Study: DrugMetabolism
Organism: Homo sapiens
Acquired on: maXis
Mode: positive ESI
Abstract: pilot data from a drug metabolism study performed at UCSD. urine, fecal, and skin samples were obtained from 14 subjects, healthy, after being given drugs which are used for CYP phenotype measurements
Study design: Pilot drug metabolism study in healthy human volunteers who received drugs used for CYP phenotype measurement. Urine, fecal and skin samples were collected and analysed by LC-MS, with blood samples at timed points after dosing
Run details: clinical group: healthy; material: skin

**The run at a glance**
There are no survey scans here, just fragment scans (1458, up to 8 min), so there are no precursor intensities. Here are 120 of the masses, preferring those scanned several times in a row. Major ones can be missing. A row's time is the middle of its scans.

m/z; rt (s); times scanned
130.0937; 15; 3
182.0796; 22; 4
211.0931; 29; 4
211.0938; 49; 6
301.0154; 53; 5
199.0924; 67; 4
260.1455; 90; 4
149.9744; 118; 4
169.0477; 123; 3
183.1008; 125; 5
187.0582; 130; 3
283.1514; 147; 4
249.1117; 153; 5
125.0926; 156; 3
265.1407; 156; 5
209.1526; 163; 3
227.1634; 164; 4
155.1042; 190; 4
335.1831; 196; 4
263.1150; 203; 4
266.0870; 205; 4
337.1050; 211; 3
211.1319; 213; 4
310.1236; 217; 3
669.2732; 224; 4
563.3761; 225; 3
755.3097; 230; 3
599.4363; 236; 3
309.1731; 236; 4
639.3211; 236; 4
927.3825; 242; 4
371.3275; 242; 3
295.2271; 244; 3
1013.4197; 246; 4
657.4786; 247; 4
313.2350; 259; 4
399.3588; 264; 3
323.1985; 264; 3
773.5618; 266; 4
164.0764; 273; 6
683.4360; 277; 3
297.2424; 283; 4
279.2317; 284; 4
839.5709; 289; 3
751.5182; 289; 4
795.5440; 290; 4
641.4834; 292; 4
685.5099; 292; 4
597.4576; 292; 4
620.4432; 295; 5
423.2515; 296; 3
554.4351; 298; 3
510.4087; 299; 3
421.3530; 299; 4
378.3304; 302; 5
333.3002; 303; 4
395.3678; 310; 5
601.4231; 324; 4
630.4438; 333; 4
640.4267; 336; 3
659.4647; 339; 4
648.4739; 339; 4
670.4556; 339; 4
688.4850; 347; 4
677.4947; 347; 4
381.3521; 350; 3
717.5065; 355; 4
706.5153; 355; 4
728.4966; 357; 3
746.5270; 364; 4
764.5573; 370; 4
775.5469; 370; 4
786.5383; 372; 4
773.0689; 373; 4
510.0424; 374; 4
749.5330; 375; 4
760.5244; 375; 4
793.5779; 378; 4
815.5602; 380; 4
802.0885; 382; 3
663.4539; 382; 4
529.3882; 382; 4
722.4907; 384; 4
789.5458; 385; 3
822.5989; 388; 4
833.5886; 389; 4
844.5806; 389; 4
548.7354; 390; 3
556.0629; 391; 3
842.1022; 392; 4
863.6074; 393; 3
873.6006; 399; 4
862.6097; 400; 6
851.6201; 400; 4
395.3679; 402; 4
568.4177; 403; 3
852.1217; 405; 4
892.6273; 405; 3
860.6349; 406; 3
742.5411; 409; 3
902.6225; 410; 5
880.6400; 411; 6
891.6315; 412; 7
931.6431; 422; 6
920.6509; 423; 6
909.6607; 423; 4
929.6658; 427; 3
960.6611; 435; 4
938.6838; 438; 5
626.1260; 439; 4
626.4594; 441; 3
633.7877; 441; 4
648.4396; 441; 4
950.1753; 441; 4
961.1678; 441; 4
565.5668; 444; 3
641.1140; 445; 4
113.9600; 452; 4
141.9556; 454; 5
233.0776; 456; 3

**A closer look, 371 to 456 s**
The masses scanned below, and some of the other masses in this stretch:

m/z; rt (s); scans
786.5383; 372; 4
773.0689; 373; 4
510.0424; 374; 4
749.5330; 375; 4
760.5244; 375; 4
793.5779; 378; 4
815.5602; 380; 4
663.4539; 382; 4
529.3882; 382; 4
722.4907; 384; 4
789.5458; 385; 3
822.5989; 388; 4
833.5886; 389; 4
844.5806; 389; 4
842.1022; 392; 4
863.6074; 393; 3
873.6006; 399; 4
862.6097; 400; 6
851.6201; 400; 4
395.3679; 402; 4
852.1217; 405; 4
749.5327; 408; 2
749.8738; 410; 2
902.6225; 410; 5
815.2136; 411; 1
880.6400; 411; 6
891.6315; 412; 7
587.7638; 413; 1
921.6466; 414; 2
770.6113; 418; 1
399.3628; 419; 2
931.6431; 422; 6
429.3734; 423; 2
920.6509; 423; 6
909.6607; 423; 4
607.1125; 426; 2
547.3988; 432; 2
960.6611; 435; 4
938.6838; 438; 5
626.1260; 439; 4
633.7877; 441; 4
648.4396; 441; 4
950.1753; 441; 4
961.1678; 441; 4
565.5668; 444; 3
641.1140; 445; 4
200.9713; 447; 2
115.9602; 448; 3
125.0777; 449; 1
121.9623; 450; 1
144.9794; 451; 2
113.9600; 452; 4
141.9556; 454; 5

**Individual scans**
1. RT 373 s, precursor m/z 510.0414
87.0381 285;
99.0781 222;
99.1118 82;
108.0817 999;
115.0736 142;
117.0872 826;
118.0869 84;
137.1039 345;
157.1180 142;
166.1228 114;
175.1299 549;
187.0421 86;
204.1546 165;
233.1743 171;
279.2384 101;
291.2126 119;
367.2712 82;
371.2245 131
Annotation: Small ions: 118.0869 C5H12NO2+, 108.0817 C7H10N+. Formula: undetermined. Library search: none.

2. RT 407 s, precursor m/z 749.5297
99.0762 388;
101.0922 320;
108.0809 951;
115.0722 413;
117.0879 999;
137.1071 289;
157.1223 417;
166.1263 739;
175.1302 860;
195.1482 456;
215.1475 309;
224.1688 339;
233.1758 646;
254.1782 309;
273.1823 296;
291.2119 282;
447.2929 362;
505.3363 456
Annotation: Ion formula probably C42H78KO8+. Another ion of the same compound would help confirm this. Some main peaks are unassigned, so the spectrum may be mixed.

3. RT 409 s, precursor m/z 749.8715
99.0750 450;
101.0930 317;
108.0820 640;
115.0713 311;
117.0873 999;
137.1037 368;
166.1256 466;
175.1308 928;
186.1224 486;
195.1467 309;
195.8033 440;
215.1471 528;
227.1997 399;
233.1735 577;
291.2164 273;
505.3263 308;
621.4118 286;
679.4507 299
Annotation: Small ions: 108.0820 C7H10N+. Formula: undetermined. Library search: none.

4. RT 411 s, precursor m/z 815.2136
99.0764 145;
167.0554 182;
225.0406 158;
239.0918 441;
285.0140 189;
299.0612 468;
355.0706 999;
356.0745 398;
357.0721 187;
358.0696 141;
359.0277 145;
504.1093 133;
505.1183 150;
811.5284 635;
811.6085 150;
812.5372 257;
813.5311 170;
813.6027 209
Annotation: Reads as siloxane background ion. This scan alone may not settle the call. Confidence 0.93.

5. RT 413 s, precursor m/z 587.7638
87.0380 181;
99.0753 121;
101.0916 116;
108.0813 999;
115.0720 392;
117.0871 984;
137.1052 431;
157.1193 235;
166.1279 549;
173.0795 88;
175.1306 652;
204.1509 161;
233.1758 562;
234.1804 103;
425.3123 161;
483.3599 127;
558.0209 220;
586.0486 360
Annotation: Small ions: 108.0813 C7H10N+. Formula: undetermined. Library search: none.

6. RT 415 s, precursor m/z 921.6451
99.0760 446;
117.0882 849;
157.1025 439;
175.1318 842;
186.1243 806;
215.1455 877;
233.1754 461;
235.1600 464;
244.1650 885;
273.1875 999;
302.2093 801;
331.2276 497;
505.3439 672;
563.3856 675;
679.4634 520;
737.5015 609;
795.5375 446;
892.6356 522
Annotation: Formula: undetermined. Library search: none.

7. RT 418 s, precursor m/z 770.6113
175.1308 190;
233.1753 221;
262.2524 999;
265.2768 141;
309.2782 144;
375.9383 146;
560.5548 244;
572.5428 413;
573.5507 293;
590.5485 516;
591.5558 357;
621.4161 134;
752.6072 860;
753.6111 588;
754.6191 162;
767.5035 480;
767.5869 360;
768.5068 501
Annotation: Probably HexCer 38:2;O3, C44H83NO9, as [M+H]+. Confidence 0.74.
Assigned peaks: 175.1308 = C9H19O3+; 233.1753 = C12H25O4+; 262.2524 = C18H32N+; 309.2782 = C20H37O2+; 572.5428 = C38H70NO2+; 590.5485 = C38H72NO3+; 752.6072 = C44H82NO8+ (H2O lost)

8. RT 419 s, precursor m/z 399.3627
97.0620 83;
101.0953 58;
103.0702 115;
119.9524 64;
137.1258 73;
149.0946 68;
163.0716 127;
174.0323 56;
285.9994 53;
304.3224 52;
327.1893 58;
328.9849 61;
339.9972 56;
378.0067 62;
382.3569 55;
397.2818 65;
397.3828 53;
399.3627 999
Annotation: Ion formula probably C28H47O+. This scan alone may not settle the call.

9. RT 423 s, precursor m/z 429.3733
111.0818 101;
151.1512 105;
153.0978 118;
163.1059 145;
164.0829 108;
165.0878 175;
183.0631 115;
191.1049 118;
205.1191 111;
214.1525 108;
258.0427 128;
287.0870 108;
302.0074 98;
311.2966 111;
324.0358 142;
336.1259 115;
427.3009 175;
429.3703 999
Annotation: Composition C29H49O2+; not identified further. This scan alone may not settle the call. Some main peaks are unassigned, so the spectrum may be mixed.

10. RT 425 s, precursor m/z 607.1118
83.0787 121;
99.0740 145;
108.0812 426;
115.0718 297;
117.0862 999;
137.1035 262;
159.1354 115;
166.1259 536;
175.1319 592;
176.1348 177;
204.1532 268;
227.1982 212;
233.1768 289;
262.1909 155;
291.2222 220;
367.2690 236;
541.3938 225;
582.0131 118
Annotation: Small ions: 108.0812 C7H10N+. Formula: undetermined. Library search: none.

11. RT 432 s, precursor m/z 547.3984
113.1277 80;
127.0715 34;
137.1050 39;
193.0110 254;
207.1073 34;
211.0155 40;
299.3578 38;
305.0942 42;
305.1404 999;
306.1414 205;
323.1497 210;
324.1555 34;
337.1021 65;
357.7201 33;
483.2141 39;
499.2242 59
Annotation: Composition C33H55O6+; not identified further. This scan alone may not settle the call.

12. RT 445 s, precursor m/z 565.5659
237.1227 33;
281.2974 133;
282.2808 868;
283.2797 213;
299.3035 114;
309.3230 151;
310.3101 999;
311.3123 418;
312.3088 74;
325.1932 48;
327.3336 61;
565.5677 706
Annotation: [M+H]+ of C36H72N2O2; probably N-[2-(hexadecanoylamino)ethyl]octadecanamide, CCCCCCCCCCCCCCCCCC(=O)NCCNC(=O)CCCCCCCCCCCCCCC or a near isomer. This scan alone may not settle the call. Confidence 0.73.
Assigned peaks: 282.2808 = C18H36NO+; 299.3035 = C18H39N2O+; 309.3230 = C20H41N2+; 310.3101 = C20H40NO+; 327.3336 = C20H43N2O+; 565.5677 = precursor

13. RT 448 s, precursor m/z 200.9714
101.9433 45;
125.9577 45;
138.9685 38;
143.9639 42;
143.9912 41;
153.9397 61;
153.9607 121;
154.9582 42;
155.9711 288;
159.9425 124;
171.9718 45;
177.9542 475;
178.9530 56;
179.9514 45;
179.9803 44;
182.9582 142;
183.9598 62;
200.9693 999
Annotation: Reads as inorganic or metal-containing ion. This scan alone may not settle the call. Confidence 0.78.

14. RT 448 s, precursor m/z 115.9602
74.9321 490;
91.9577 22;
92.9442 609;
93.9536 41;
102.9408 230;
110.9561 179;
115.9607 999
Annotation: Reads as inorganic or metal-containing ion. Confidence 0.80.

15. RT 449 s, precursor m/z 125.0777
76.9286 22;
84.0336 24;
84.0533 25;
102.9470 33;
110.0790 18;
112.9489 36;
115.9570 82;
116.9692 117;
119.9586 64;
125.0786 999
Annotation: Reads as inorganic or metal-containing ion. This scan alone may not settle the call. Confidence 0.78.

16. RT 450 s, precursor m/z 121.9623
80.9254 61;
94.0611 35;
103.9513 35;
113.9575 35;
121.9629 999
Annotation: Reads as inorganic or metal-containing ion. Confidence 0.80.

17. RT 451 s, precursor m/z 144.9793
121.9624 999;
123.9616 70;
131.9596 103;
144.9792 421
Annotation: Reads as inorganic or metal-containing ion. Confidence 0.80.

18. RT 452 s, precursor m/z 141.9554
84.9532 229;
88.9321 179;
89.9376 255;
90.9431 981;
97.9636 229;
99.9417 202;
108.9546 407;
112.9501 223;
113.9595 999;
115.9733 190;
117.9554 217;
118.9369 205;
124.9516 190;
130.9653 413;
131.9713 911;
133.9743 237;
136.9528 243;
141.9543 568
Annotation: Reads as inorganic or metal-containing ion. Confidence 0.80.

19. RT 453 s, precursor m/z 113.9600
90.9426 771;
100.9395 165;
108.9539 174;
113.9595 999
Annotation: Reads as inorganic or metal-containing ion. Confidence 0.80.

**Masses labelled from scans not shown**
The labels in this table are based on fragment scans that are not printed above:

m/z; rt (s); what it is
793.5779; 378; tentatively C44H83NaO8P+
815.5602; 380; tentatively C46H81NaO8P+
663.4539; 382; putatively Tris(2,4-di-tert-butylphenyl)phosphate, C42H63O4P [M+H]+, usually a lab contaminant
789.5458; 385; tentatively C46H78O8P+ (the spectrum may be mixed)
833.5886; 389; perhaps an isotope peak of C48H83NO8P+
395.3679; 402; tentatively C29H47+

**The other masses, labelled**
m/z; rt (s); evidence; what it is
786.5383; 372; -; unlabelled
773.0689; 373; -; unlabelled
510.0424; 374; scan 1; unlabelled
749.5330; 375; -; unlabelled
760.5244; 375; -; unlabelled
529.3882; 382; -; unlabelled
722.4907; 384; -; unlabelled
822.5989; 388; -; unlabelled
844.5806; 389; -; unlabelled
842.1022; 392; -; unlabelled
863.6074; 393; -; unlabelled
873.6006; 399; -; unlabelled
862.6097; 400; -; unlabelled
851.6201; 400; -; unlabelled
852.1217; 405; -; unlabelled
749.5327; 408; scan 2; tentatively C42H78KO8+ (the spectrum may be mixed)
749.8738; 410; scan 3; unlabelled
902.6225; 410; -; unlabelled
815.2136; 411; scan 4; probably a siloxane background ion
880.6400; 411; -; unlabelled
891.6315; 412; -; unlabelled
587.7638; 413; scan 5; unlabelled
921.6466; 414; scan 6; unlabelled
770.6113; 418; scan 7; likely HexCer 38:2;O3, C44H83NO9 [M+H]+
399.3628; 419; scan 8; tentatively C28H47O+
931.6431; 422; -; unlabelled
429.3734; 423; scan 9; probably C29H49O2+ (the spectrum may be mixed)
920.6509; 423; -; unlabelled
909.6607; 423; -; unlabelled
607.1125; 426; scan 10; unlabelled
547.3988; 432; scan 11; probably C33H55O6+
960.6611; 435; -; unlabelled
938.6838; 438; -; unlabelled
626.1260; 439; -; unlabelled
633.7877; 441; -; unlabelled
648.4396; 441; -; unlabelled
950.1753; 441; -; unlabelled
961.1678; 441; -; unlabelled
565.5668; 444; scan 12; likely N-[2-(hexadecanoylamino)ethyl]octadecanamide or an isomer, C36H72N2O2 [M+H]+, usually a lab contaminant
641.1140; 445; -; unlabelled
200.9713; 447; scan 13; probably an inorganic or metal-containing ion
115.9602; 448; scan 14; probably an inorganic or metal-containing ion
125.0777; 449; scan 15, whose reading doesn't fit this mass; unlabelled
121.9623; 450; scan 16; probably an inorganic or metal-containing ion
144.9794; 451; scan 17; probably an inorganic or metal-containing ion
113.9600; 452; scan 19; probably an inorganic or metal-containing ion
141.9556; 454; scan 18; probably an inorganic or metal-containing ion